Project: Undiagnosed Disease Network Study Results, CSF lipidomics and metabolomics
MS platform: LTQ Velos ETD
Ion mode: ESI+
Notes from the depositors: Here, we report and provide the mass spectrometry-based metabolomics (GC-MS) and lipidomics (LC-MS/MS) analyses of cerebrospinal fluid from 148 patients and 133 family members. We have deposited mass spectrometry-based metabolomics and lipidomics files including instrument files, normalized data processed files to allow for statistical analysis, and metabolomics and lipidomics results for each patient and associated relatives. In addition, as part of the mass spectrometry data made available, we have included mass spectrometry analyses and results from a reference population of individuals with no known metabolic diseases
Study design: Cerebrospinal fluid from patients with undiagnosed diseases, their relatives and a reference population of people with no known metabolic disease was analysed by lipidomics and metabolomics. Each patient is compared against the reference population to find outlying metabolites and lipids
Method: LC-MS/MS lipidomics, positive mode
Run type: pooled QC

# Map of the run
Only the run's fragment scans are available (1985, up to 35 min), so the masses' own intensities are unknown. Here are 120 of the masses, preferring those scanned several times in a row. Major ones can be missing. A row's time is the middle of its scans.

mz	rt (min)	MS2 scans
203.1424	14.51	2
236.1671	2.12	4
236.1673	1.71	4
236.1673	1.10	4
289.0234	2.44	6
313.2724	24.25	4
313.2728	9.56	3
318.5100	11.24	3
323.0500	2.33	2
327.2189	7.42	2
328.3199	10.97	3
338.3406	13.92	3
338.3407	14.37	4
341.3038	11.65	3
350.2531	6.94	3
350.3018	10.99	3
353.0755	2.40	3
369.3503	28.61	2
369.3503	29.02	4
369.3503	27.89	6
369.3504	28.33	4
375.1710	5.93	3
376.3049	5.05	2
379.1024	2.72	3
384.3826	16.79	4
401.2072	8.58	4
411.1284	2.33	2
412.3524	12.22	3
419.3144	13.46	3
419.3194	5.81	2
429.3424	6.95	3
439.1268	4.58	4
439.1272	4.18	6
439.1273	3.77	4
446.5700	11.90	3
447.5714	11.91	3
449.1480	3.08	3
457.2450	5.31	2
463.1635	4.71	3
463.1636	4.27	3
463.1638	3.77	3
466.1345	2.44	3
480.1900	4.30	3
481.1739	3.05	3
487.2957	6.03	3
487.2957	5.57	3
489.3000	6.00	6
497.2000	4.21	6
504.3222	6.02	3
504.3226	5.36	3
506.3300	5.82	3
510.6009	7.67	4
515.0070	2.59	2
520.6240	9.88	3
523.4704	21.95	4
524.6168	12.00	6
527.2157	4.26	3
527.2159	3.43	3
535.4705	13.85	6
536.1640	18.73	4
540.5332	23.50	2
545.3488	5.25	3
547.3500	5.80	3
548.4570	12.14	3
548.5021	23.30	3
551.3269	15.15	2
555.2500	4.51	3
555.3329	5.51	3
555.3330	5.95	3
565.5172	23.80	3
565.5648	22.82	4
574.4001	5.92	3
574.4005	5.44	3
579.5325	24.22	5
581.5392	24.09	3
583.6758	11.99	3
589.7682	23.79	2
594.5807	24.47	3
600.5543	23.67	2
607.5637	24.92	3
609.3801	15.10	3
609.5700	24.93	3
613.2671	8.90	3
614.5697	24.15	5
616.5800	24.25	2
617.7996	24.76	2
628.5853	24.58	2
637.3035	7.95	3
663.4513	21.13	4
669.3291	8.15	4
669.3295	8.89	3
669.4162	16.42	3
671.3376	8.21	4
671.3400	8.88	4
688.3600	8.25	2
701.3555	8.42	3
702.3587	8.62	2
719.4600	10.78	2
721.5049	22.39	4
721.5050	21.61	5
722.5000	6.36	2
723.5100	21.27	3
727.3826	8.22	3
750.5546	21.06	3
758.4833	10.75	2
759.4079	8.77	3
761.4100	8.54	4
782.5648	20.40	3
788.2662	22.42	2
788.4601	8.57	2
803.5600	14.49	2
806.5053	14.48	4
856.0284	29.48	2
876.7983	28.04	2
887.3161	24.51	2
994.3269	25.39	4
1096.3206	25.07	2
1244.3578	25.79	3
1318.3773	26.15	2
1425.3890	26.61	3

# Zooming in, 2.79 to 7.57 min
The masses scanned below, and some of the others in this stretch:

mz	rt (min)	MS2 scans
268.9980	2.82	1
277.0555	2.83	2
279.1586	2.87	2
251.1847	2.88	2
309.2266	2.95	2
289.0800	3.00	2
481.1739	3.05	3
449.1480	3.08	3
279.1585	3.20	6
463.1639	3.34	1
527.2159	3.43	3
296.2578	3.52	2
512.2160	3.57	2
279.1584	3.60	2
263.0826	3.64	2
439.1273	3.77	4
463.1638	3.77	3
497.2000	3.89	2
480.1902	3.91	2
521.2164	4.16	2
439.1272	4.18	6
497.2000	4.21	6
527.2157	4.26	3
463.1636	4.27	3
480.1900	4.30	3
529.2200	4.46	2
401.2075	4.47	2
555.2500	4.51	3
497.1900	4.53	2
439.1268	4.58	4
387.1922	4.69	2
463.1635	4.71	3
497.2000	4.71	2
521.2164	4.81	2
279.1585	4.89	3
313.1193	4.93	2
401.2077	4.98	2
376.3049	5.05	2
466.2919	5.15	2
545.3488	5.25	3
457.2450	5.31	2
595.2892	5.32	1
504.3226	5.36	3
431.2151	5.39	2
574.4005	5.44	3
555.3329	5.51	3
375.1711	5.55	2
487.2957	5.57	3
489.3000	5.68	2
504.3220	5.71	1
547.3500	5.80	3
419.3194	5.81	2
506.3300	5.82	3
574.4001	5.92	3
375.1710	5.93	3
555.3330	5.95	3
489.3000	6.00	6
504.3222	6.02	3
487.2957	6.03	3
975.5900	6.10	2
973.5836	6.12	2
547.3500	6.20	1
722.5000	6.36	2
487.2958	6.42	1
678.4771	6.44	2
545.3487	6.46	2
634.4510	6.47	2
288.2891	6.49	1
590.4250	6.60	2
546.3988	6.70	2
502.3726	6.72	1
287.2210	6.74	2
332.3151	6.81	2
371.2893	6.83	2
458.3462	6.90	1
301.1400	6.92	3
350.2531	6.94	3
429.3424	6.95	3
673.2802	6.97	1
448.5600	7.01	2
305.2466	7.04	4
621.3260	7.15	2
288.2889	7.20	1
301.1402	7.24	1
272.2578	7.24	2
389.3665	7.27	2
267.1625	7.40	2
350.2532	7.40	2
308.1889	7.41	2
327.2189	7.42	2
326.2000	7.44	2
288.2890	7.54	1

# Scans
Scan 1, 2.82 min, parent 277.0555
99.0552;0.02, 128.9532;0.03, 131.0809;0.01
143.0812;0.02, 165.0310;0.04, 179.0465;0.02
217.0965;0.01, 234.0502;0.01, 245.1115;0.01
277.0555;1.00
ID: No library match. Formula: undetermined. Losses from the precursor: HNCO to 234.0502. Low-mass fragments fit 99.0552 C4H7N2O+.

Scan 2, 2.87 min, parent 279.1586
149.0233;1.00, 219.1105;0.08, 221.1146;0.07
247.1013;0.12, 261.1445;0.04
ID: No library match. Tentative formulas, best first: C16H23O4+, score 0.76. If right, neutral C16H22O4, [M+H]+.

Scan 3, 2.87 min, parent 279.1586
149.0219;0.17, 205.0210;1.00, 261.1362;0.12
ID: The ion is C16H23O4+. A better scan would help confirm this. Much of the strong signal is not assigned to this ion.

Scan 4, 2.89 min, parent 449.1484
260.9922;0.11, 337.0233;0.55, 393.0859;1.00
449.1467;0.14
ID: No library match. Tentative formulas, best first: C21H26N2O7P+, score 0.09. Losses from the precursor: C4H8 to 393.0859.

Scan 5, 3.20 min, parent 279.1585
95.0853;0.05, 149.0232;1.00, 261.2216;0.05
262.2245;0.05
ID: Level 3: C16H22O4 | [M+H]+ | Dibutyl phthalate or isomer | O(CCCC)C(=O)c1ccccc1C(=O)OCCCC.
Peak formulas, by exact mass:
- 149.0232 C8H5O3+
- 95.0853 C7H11+

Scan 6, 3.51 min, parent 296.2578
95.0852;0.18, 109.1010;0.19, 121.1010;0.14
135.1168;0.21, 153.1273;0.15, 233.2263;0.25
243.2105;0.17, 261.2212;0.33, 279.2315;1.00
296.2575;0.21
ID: The ion is C18H34NO2+. Confidence 0.94.
Peak formulas, by exact mass:
- 296.2575 precursor
- 279.2315 C18H31O2+ (NH3 lost)
- 261.2212 C18H29O+ (H2O + NH3 lost)
- 243.2105 C18H27+ (2 H2O + NH3 lost)
- 233.2263 C17H29+ (CH5NO2 lost)
- 153.1273 C10H17O+
- 135.1168 C10H15+
- 121.1010 C9H13+
- 109.1010 C8H13+
- 95.0852 C7H11+

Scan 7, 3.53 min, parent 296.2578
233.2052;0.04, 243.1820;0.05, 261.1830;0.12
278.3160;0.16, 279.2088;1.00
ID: Ion formula probably C18H34NO2+. Much of the strong signal is not assigned to this ion.

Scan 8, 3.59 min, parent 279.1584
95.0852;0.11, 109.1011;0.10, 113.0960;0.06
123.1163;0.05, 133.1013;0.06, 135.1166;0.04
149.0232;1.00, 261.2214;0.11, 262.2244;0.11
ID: Ion C16H23O4+, likely [M+H]+ of C16H22O4; structure open. Confidence 0.96.
Peak formulas, by exact mass:
- 149.0232 C8H5O3+
- 135.1166 C10H15+
- 133.1013 C10H13+
- 123.1163 C9H15+
- 113.0960 C7H13O+
- 109.1011 C8H13+
- 95.0852 C7H11+

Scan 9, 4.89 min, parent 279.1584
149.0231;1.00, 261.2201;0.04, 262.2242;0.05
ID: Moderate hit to Dibutyl phthalate, C(CC)COC(=O)c1ccccc1C(=O)OCCCC; C16H22O4 as [M+H]+. The formula is firmer than the structure. (Benzene and substituted derivatives).
Peak formulas, by exact mass:
- 149.0231 C8H5O3+

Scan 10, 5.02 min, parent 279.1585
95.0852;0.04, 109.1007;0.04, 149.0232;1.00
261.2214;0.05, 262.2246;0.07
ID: C16H22O4, [M+H]+: Dibutyl phthalate or an isomer (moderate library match). CCCCOC(=O)c1ccccc1C(=O)OCCCC.
Peak formulas, by exact mass:
- 149.0232 C8H5O3+
- 109.1007 C8H13+
- 95.0852 C7H11+

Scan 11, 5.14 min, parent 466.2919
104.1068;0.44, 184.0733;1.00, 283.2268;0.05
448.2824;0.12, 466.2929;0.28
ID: Fragments are those of a lysophosphatidylcholine. Mass fits LPC 14:1, C22H44NO7P, as [M+H]+.
Peak formulas, by exact mass:
- 466.2929 precursor
- 448.2824 C22H43NO6P+ (H2O lost)
- 283.2268 C17H31O3+
- 184.0733 C5H15NO4P+
- 104.1068 C5H14NO+

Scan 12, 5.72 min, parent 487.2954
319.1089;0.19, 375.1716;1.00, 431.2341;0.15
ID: [M+H]+ of C29H43O4P; best candidate, uncertain: CC(C)(C)c1cc2c(c(C(C)(C)C)c1)OP(=O)(O)Oc1c(cc(C(C)(C)C)cc1C(C)(C)C)C2. Confidence 0.54. Likely class: Organic phosphoric acids and derivatives.
Structure candidates for C29H43O4P [M+H]+, most likely first:
- CC(C)(C)c1cc2c(c(C(C)(C)C)c1)OP(=O)(O)Oc1c(cc(C(C)(C)C)cc1C(C)(C)C)C2 54%
- CC(C)(C)c1ccc2c(C(C)(C)C)c1Cc1c(C(C)(C)C)ccc(c1C(C)(C)C)OP(=O)(O)O2 4%
- COP1(=O)Oc2c(cc(C(C)(C)C)cc2C(C)(C)C)-c2cc(C(C)(C)C)cc(C(C)(C)C)c2O1 4%
- CC(C)(C)c1cc2c(c(C(C)(C)C)c1)Cc1c(cc(C(C)(C)C)cc1C(C)(C)C)OP(=O)(O)O2 4%
- not listed 34%
Peak formulas, by exact mass:
- 431.2341 C25H36O4P+ (C4H8 lost)
- 375.1716 C21H28O4P+
- 319.1089 C17H20O4P+

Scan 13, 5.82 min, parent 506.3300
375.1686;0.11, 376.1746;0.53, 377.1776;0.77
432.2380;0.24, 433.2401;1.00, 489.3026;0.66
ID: Ion formula probably C29H47NO4P+. What was isolated is the M+2 isotope of that ion. Confidence 0.55.

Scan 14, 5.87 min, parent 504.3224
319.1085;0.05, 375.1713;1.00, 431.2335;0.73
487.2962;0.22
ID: [M+NH4]+ of C29H43O4P; best candidate, uncertain: CC(C)(C)c1cc2c(c(C(C)(C)C)c1)OP(=O)(O)Oc1c(cc(C(C)(C)C)cc1C(C)(C)C)C2. Confidence 0.62.
Structure candidates for C29H43O4P [M+NH4]+, most likely first:
- CC(C)(C)c1cc2c(c(C(C)(C)C)c1)OP(=O)(O)Oc1c(cc(C(C)(C)C)cc1C(C)(C)C)C2 62%
- not listed 38%
Peak formulas, by exact mass:
- 487.2962 C29H44O4P+ (NH3 lost)
- 431.2335 C25H36O4P+ (C4H11N lost)
- 375.1713 C21H28O4P+
- 319.1085 C17H20O4P+

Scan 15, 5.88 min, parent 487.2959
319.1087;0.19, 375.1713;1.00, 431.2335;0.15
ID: Elutes with scan 14, and the two masses fit one molecule, C29H43O4P, as [M+NH4]+ there and [M+H]+ here. [M+H]+ of C29H43O4P; best candidate, uncertain: CC(C)(C)c1cc2c(c(C(C)(C)C)c1)OP(=O)(O)Oc1c(cc(C(C)(C)C)cc1C(C)(C)C)C2. Confidence 0.54. Likely class: Organic phosphoric acids and derivatives.
Structure candidates for C29H43O4P [M+H]+, most likely first:
- CC(C)(C)c1cc2c(c(C(C)(C)C)c1)OP(=O)(O)Oc1c(cc(C(C)(C)C)cc1C(C)(C)C)C2 54%
- CC(C)(C)c1ccc2c(C(C)(C)C)c1Cc1c(C(C)(C)C)ccc(c1C(C)(C)C)OP(=O)(O)O2 4%
- COP1(=O)Oc2c(cc(C(C)(C)C)cc2C(C)(C)C)-c2cc(C(C)(C)C)cc(C(C)(C)C)c2O1 4%
- CC(C)(C)c1cc2c(c(C(C)(C)C)c1)Cc1c(cc(C(C)(C)C)cc1C(C)(C)C)OP(=O)(O)O2 4%
- not listed 34%
Peak formulas, by exact mass:
- 431.2335 C25H36O4P+ (C4H8 lost)
- 375.1713 C21H28O4P+
- 319.1087 C17H20O4P+

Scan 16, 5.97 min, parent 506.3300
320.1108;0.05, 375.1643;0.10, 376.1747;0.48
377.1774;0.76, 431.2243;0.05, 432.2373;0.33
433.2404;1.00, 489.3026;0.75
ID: Ion formula probably C29H47NO4P+. What was isolated is the M+2 isotope of that ion. Confidence 0.64.

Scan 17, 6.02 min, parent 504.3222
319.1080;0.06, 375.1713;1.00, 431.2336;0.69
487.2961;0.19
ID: [M+NH4]+ of C29H43O4P; best candidate, uncertain: CC(C)(C)c1cc2c(c(C(C)(C)C)c1)OP(=O)(O)Oc1c(cc(C(C)(C)C)cc1C(C)(C)C)C2. Confidence 0.62.
Structure candidates for C29H43O4P [M+NH4]+, most likely first:
- CC(C)(C)c1cc2c(c(C(C)(C)C)c1)OP(=O)(O)Oc1c(cc(C(C)(C)C)cc1C(C)(C)C)C2 62%
- not listed 38%
Peak formulas, by exact mass:
- 487.2961 C29H44O4P+ (NH3 lost)
- 431.2336 C25H36O4P+ (C4H11N lost)
- 375.1713 C21H28O4P+
- 319.1080 C17H20O4P+

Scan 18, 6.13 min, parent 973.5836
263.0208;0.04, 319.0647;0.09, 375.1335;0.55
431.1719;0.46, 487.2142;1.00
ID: Ion formula probably C58H87O8P2+. A better scan would help confirm this. Confidence 0.73.
Peak formulas, by exact mass:
- 263.0208 C9H13O5P2+

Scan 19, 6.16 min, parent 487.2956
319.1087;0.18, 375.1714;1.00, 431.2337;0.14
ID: This mass peaks at the same time as that of scan 14, and the two masses fit one molecule, C29H43O4P, as [M+NH4]+ there and [M+H]+ here. [M+H]+ of C29H43O4P; best candidate, uncertain: CC(C)(C)c1cc2c(c(C(C)(C)C)c1)OP(=O)(O)Oc1c(cc(C(C)(C)C)cc1C(C)(C)C)C2. Confidence 0.54. Likely class: Organic phosphoric acids and derivatives.
Structure candidates for C29H43O4P [M+H]+, most likely first:
- CC(C)(C)c1cc2c(c(C(C)(C)C)c1)OP(=O)(O)Oc1c(cc(C(C)(C)C)cc1C(C)(C)C)C2 54%
- CC(C)(C)c1ccc2c(C(C)(C)C)c1Cc1c(C(C)(C)C)ccc(c1C(C)(C)C)OP(=O)(O)O2 4%
- COP1(=O)Oc2c(cc(C(C)(C)C)cc2C(C)(C)C)-c2cc(C(C)(C)C)cc(C(C)(C)C)c2O1 4%
- CC(C)(C)c1cc2c(c(C(C)(C)C)c1)Cc1c(cc(C(C)(C)C)cc1C(C)(C)C)OP(=O)(O)O2 4%
- not listed 34%
Peak formulas, by exact mass:
- 431.2337 C25H36O4P+ (C4H8 lost)
- 375.1714 C21H28O4P+
- 319.1087 C17H20O4P+

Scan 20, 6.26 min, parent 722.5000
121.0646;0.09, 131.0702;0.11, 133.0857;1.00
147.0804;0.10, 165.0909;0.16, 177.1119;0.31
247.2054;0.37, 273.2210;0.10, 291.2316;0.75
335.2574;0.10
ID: Ion C37H72NO12+, likely [M+NH4]+ of C37H68O12; structure open. A better scan would help confirm this. Confidence 0.72.
Structure candidates for C37H68O12 [M+NH4]+, most likely first:
- CCCCCCCCCc1ccc(OCCOCCOCCOCCOCCOCCOCCOCCOCCOCCOCCO)cc1 28%
- CCCCCCC(C)(C)c1ccc(OCCOCCOCCOCCOCCOCCOCCOCCOCCOCCOCCO)cc1 4%
- CCC(C)CCC(CC)c1ccc(OCCOCCOCCOCCOCCOCCOCCOCCOCCOCCOCCO)cc1 3%
- CCCCCC(C)(CC)c1ccc(OCCOCCOCCOCCOCCOCCOCCOCCOCCOCCOCCO)cc1 3%
- not listed 62%
Peak formulas, by exact mass:
- 335.2574 C21H35O3+
- 291.2316 C19H31O2+
- 273.2210 C19H29O+
- 247.2054 C17H27O+
- 177.1119 C8H17O4+
- 165.0909 C10H13O2+
- 147.0804 C10H11O+
- 133.0857 C6H13O3+
- 131.0702 C6H11O3+
- 121.0646 C8H9O+

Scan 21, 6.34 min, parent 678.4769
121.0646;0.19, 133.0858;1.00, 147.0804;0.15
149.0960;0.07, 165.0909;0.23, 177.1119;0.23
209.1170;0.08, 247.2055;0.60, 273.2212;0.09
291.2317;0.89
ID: [M+NH4]+ of C35H64O11; a weak lead is CCCCCCCCCc1ccc(OCCOCCOCCOCCOCCOCCOCCOCCOCCOCCO)cc1 or something close to it. Confidence 0.52. Likely class: Phenol ethers. A better scan would help confirm this.
Structure candidates for C35H64O11 [M+NH4]+, most likely first:
- CCCCCCCCCc1ccc(OCCOCCOCCOCCOCCOCCOCCOCCOCCOCCO)cc1 30%
- CC(C)CC(C)CC(C)c1ccc(OCCOCCOCCOCCOCCOCCOCCOCCOCCOCCO)cc1 5%
- CCC(C)CCC(CC)c1ccc(OCCOCCOCCOCCOCCOCCOCCOCCOCCOCCO)cc1 5%
- CCCCCCC(C)(C)c1ccc(OCCOCCOCCOCCOCCOCCOCCOCCOCCOCCO)cc1 3%
- CC(C)CCCCCCc1ccc(OCCOCCOCCOCCOCCOCCOCCOCCOCCOCCO)cc1 3%
- not listed 54%
Peak formulas, by exact mass:
- 291.2317 C19H31O2+
- 273.2212 C19H29O+
- 247.2055 C17H27O+
- 209.1170 C12H17O3+
- 177.1119 C8H17O4+
- 165.0909 C10H13O2+
- 149.0960 C10H13O+
- 147.0804 C10H11O+
- 133.0858 C6H13O3+
- 121.0646 C8H9O+

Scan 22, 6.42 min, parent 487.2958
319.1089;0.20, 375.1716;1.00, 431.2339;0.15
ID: [M+H]+ of C29H43O4P; best candidate, uncertain: CC(C)(C)c1cc2c(c(C(C)(C)C)c1)OP(=O)(O)Oc1c(cc(C(C)(C)C)cc1C(C)(C)C)C2. Confidence 0.53. Likely class: Organic phosphoric acids and derivatives.
Structure candidates for C29H43O4P [M+H]+, most likely first:
- CC(C)(C)c1cc2c(c(C(C)(C)C)c1)OP(=O)(O)Oc1c(cc(C(C)(C)C)cc1C(C)(C)C)C2 53%
- CC(C)(C)c1ccc2c(C(C)(C)C)c1Cc1c(C(C)(C)C)ccc(c1C(C)(C)C)OP(=O)(O)O2 4%
- COP1(=O)Oc2c(cc(C(C)(C)C)cc2C(C)(C)C)-c2cc(C(C)(C)C)cc(C(C)(C)C)c2O1 4%
- CC(C)(C)c1cc2c(c(C(C)(C)C)c1)Cc1c(cc(C(C)(C)C)cc1C(C)(C)C)OP(=O)(O)O2 4%
- not listed 35%
Peak formulas, by exact mass:
- 431.2339 C25H36O4P+ (C4H8 lost)
- 375.1716 C21H28O4P+
- 319.1089 C17H20O4P+

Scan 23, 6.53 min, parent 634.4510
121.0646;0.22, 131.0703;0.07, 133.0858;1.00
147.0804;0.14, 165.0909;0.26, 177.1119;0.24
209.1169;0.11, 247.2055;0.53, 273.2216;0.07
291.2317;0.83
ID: [M+NH4]+ of C33H60O10; best candidate, uncertain: Nonoxynol-9, CCCCCCCCCc1ccc(OCCOCCOCCOCCOCCOCCOCCOCCOCCO)cc1. Confidence 0.52. Likely class: Phenol ethers.
Structure candidates for C33H60O10 [M+NH4]+, most likely first:
- Nonoxynol-9, CCCCCCCCCc1ccc(OCCOCCOCCOCCOCCOCCOCCOCCOCCO)cc1 52%
- CCC(C)CCC(CC)c1ccc(OCCOCCOCCOCCOCCOCCOCCOCCOCCO)cc1 7%
- CCC(C)CC(C)(CC)c1ccc(OCCOCCOCCOCCOCCOCCOCCOCCOCCO)cc1 6%
- CCCCCCC(C)(C)c1ccc(OCCOCCOCCOCCOCCOCCOCCOCCOCCO)cc1 5%
- not listed 30%
Peak formulas, by exact mass:
- 291.2317 C19H31O2+
- 273.2216 C19H29O+
- 247.2055 C17H27O+
- 209.1169 C12H17O3+
- 177.1119 C8H17O4+
- 165.0909 C10H13O2+
- 147.0804 C10H11O+
- 133.0858 C6H13O3+
- 131.0703 C6H11O3+
- 121.0646 C8H9O+

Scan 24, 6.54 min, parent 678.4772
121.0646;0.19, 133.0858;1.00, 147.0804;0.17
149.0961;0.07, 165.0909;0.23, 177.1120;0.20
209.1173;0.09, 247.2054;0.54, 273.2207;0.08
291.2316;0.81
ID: [M+NH4]+ of C35H64O11; a weak lead is CCCCCCCCCc1ccc(OCCOCCOCCOCCOCCOCCOCCOCCOCCOCCO)cc1 or something close to it. Confidence 0.53. Likely class: Phenol ethers.
Structure candidates for C35H64O11 [M+NH4]+, most likely first:
- CCCCCCCCCc1ccc(OCCOCCOCCOCCOCCOCCOCCOCCOCCOCCO)cc1 34%
- CC(C)CC(C)CC(C)c1ccc(OCCOCCOCCOCCOCCOCCOCCOCCOCCOCCO)cc1 6%
- CCC(C)CCC(CC)c1ccc(OCCOCCOCCOCCOCCOCCOCCOCCOCCOCCO)cc1 6%
- CCCCCCC(C)(C)c1ccc(OCCOCCOCCOCCOCCOCCOCCOCCOCCOCCO)cc1 4%
- CC(C)CCCCCCc1ccc(OCCOCCOCCOCCOCCOCCOCCOCCOCCOCCO)cc1 3%
- not listed 47%
Peak formulas, by exact mass:
- 291.2316 C19H31O2+
- 273.2207 C19H29O+
- 247.2054 C17H27O+
- 209.1173 C12H17O3+
- 177.1120 C8H17O4+
- 165.0909 C10H13O2+
- 149.0961 C10H13O+
- 147.0804 C10H11O+
- 133.0858 C6H13O3+
- 121.0646 C8H9O+

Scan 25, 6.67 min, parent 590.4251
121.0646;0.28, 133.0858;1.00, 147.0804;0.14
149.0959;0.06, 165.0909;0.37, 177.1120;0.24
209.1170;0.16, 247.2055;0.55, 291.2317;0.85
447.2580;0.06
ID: [M+NH4]+ of C31H56O9; a weak lead is CCCCCCCCCc1ccc(OCCOCCOCCOCCOCCOCCOCCOCCO)cc1 or something close to it. A better scan would help confirm this. Confidence 0.51.
Structure candidates for C31H56O9 [M+NH4]+, most likely first:
- CCCCCCCCCc1ccc(OCCOCCOCCOCCOCCOCCOCCOCCO)cc1 29%
- CCCCCCC(C)(C)c1ccc(OCCOCCOCCOCCOCCOCCOCCOCCO)cc1 5%
- CCC(C)CCC(CC)c1ccc(OCCOCCOCCOCCOCCOCCOCCOCCO)cc1 4%
- CCCCC(CCCC)c1ccc(OCCOCCOCCOCCOCCOCCOCCOCCO)cc1 3%
- CCCCCC(C)(CC)c1ccc(OCCOCCOCCOCCOCCOCCOCCOCCO)cc1 3%
- not listed 56%
Peak formulas, by exact mass:
- 447.2580 C22H39O9+
- 291.2317 C19H31O2+
- 247.2055 C17H27O+
- 209.1170 C12H17O3+
- 165.0909 C10H13O2+
- 149.0959 C10H13O+
- 147.0804 C10H11O+
- 121.0646 C8H9O+

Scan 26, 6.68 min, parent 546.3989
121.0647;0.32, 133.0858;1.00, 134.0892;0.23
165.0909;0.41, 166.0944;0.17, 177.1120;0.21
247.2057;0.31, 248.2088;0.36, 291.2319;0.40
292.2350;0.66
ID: Ion C29H56NO8+, likely [M+NH4]+ of C29H52O8; structure open. Confidence 0.91.
Structure candidates for C29H52O8 [M+NH4]+, most likely first:
- CCCCCCCCCc1ccc(OCCOCCOCCOCCOCCOCCOCCO)cc1 20%
- CCCCCCC(C)(C)c1ccc(OCCOCCOCCOCCOCCOCCOCCO)cc1 17%
- not listed 63%
Peak formulas, by exact mass:
- 291.2319 C19H31O2+
- 247.2057 C17H27O+
- 165.0909 C10H13O2+
- 121.0647 C8H9O+

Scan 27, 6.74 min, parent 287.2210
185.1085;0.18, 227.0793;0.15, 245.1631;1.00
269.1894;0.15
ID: The ion is C16H31O4+. A better scan would help confirm this. Much of the strong signal is not assigned to this ion.

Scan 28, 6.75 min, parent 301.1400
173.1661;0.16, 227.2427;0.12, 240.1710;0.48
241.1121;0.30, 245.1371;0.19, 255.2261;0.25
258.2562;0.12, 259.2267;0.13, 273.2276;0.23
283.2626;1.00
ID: The ion is C16H22NaO4+. Another ion of the same compound would help confirm this.

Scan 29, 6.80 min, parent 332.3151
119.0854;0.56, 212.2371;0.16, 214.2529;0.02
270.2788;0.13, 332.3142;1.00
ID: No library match. Tentative formulas, best first: C19H42NO3+, score 0.88. If right, neutral C19H41NO3, [M+H]+. If C19H42NO3+: assigned ions: 270.2788 C17H36NO+, 214.2529 C14H32N+, 212.2371 C14H30N+, 119.0854 C9H11+.

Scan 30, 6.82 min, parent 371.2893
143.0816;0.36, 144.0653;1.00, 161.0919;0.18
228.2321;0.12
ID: Ion C20H39N2O4+, likely [M+H]+ of C20H38N2O4; structure open. Confidence 1.00.
Structure candidates for C20H38N2O4 [M+H]+, most likely first:
- CCCCCCCCCCCCCC(=O)NC(CCC(N)=O)C(=O)OC (in silico) 23%
- not listed 77%
Peak formulas, by exact mass:
- 228.2321 C14H30NO+
- 161.0919 C6H13N2O3+
- 144.0653 C6H10NO3+
- 143.0816 C6H11N2O2+

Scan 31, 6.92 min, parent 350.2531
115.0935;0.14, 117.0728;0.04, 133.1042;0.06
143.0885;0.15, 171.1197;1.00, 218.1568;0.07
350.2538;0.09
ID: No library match. Tentative formulas, best first: C21H36NOS+, score 0.44.

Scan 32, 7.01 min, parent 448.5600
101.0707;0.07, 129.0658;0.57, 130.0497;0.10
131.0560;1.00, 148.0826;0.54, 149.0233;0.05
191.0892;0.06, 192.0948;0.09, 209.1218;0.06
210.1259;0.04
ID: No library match. Formula: undetermined. Low-mass fragments fit 130.0497 C5H8NO3+, 101.0707 C4H9N2O+.

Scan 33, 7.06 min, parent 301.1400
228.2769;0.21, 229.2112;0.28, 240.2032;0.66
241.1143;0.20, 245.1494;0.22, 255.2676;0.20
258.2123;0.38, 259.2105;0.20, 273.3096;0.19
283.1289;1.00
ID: The ion is C16H22NaO4+. Another ion of the same compound would help confirm this.

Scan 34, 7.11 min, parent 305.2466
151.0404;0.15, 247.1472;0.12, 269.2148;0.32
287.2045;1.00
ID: Ion formula probably C20H33O2+. Another ion of the same compound would help confirm this. Much of the strong signal is not assigned to this ion.

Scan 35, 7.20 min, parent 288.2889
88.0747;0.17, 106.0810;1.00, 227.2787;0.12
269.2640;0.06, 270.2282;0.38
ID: Ion formula probably C17H38NO2+. A better scan would help confirm this.

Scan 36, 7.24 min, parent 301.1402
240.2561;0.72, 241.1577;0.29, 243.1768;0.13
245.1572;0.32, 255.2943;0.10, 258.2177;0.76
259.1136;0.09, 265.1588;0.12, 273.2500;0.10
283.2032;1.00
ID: The ion is C16H22NaO4+. Another ion of the same compound would help confirm this.

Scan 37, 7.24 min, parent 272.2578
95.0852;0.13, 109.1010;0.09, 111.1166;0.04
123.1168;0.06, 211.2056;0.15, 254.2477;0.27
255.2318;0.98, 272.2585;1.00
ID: Level 3: C16H33NO2 | [M+H]+ | Myristoyl Ethanolamide or isomer | C(CCC)CCCCCCCCCC(=O)NCCO Shorthand NAE 14:0. Chain isomers are possible. Class: Organonitrogen compounds.
Peak formulas, by exact mass:
- 272.2585 precursor
- 255.2318 C16H31O2+ (NH3 lost)
- 254.2477 C16H32NO+ (H2O lost)
- 211.2056 C14H27O+ (C2H7NO lost)
- 123.1168 C9H15+
- 111.1166 C8H15+
- 109.1010 C8H13+
- 95.0852 C7H11+

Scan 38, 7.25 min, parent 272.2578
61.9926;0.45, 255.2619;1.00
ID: Ion formula probably C16H34NO2+. Much of the strong signal is not assigned to this ion.

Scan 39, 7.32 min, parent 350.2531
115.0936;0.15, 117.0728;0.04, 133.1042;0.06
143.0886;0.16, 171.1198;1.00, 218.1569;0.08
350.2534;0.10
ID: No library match. Tentative formulas, best first: C21H36NOS+, score 0.35.

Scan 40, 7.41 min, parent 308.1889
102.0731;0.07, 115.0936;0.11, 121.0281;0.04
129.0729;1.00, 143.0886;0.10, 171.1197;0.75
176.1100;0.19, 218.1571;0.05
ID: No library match. Tentative formulas, best first: C14H30NO4S+, score 0.68. If right, neutral C14H29NO4S, [M+H]+. If C14H30NO4S+: fragments: 218.1571 C11H24NOS+, 176.1100 C8H18NOS+, 171.1197 C10H19S+, 143.0886 C8H15S+, 129.0729 C7H13S+, 121.0281 C7H5O2+.

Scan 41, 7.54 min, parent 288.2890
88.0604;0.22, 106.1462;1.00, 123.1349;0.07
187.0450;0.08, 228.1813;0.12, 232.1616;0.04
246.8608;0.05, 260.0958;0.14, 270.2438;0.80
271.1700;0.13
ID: Ion formula probably C17H38NO2+. A better scan would help confirm this.

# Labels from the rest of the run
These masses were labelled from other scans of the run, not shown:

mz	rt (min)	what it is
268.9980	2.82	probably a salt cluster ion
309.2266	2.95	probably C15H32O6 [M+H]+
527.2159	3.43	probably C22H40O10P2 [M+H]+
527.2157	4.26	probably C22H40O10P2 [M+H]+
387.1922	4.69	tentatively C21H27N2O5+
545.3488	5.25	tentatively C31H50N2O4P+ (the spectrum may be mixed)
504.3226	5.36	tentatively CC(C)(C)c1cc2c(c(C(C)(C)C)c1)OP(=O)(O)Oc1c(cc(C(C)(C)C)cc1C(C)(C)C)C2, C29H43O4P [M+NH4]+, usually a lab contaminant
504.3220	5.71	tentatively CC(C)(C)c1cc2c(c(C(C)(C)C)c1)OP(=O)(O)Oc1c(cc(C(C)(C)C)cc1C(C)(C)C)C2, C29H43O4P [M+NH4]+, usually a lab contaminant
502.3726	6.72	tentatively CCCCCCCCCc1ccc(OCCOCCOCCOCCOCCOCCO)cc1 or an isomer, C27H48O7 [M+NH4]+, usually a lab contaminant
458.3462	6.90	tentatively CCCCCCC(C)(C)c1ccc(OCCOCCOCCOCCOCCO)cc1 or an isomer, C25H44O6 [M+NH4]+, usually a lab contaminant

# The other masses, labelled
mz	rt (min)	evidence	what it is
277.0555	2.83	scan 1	unknown
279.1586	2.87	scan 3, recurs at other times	probably C16H23O4+ (the spectrum may be mixed) (perhaps background, or a peak's tail)
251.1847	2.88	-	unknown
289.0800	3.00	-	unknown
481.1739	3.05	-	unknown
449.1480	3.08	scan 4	unknown
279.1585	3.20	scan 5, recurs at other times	tentatively Dibutyl phthalate or an isomer, C16H22O4 [M+H]+, usually a lab contaminant (perhaps background, or a peak's tail)
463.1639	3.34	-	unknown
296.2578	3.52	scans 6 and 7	C18H34NO2+
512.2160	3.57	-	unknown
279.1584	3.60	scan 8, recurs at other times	probably C16H22O4 [M+H]+ (perhaps background, or a peak's tail)
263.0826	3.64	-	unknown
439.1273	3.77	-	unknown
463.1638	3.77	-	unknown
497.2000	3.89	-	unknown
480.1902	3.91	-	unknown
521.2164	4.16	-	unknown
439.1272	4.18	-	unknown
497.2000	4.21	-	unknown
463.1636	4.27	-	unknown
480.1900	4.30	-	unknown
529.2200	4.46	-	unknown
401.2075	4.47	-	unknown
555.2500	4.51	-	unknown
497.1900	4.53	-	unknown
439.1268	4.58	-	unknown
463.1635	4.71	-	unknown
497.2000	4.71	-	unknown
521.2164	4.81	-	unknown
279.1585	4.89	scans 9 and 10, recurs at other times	tentatively Dibutyl phthalate or an isomer, C16H22O4 [M+H]+, usually a lab contaminant (perhaps background, or a peak's tail)
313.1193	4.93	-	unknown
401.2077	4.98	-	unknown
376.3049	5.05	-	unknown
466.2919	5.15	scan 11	LPC 14:1, C22H44NO7P [M+H]+
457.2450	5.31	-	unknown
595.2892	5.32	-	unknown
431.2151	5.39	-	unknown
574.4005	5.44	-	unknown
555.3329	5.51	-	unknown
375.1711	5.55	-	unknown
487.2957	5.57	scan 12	tentatively CC(C)(C)c1cc2c(c(C(C)(C)C)c1)OP(=O)(O)Oc1c(cc(C(C)(C)C)cc1C(C)(C)C)C2, C29H43O4P [M+H]+, usually a lab contaminant
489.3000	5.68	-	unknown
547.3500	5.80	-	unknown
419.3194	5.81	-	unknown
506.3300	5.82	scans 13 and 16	perhaps an isotope peak of C29H47NO4P+
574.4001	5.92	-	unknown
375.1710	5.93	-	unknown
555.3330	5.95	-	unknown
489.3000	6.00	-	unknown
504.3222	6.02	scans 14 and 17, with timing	probably [M+NH4]+ of the molecule that gives 487.2957 (C29H43O4P), usually a lab contaminant
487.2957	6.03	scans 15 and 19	tentatively CC(C)(C)c1cc2c(c(C(C)(C)C)c1)OP(=O)(O)Oc1c(cc(C(C)(C)C)cc1C(C)(C)C)C2, C29H43O4P [M+H]+, usually a lab contaminant
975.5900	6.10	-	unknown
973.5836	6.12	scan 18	tentatively C58H87O8P2+
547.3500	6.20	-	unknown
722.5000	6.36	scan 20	probably C37H68O12 [M+NH4]+, in a PEG-type series, so probably a contaminant
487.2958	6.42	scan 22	tentatively CC(C)(C)c1cc2c(c(C(C)(C)C)c1)OP(=O)(O)Oc1c(cc(C(C)(C)C)cc1C(C)(C)C)C2, C29H43O4P [M+H]+, usually a lab contaminant
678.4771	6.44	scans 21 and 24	tentatively CCCCCCCCCc1ccc(OCCOCCOCCOCCOCCOCCOCCOCCOCCOCCO)cc1 or an isomer, C35H64O11 [M+NH4]+, usually a lab contaminant
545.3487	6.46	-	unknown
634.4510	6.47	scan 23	tentatively Nonoxynol-9, C33H60O10 [M+NH4]+, usually a lab contaminant
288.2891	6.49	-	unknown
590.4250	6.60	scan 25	tentatively CCCCCCCCCc1ccc(OCCOCCOCCOCCOCCOCCOCCOCCO)cc1 or an isomer, C31H56O9 [M+NH4]+, usually a lab contaminant
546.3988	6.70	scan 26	probably C29H52O8 [M+NH4]+, in a PEG-type series, so probably a contaminant
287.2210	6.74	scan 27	probably C16H31O4+ (the spectrum may be mixed)
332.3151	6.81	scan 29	unknown
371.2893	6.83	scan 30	probably C20H38N2O4 [M+H]+
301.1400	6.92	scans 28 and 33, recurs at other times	probably C16H22NaO4+ (perhaps background, or a peak's tail)
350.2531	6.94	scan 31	unknown
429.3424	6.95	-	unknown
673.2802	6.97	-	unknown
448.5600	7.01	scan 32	unknown
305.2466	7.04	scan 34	tentatively C20H33O2+ (the spectrum may be mixed)
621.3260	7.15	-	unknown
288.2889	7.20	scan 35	tentatively C17H38NO2+
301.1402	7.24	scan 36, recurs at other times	probably C16H22NaO4+ (perhaps background, or a peak's tail)
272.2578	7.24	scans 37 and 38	tentatively Myristoyl Ethanolamide or an isomer, C16H33NO2 [M+H]+
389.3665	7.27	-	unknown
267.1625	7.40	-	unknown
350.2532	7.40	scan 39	unknown
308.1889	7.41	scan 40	unknown
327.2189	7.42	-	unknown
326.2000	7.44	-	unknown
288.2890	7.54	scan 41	tentatively C17H38NO2+

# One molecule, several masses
- At 6.03 min, 2 masses probably come from one molecule, tentatively CC(C)(C)c1cc2c(c(C(C)(C)C)c1)OP(=O)(O)Oc1c(cc(C(C)(C)C)cc1C(C)(C)C)C2 (C29H43O4P), usually a lab contaminant: 487.2957 [M+H]+ and 504.3222 [M+NH4]+.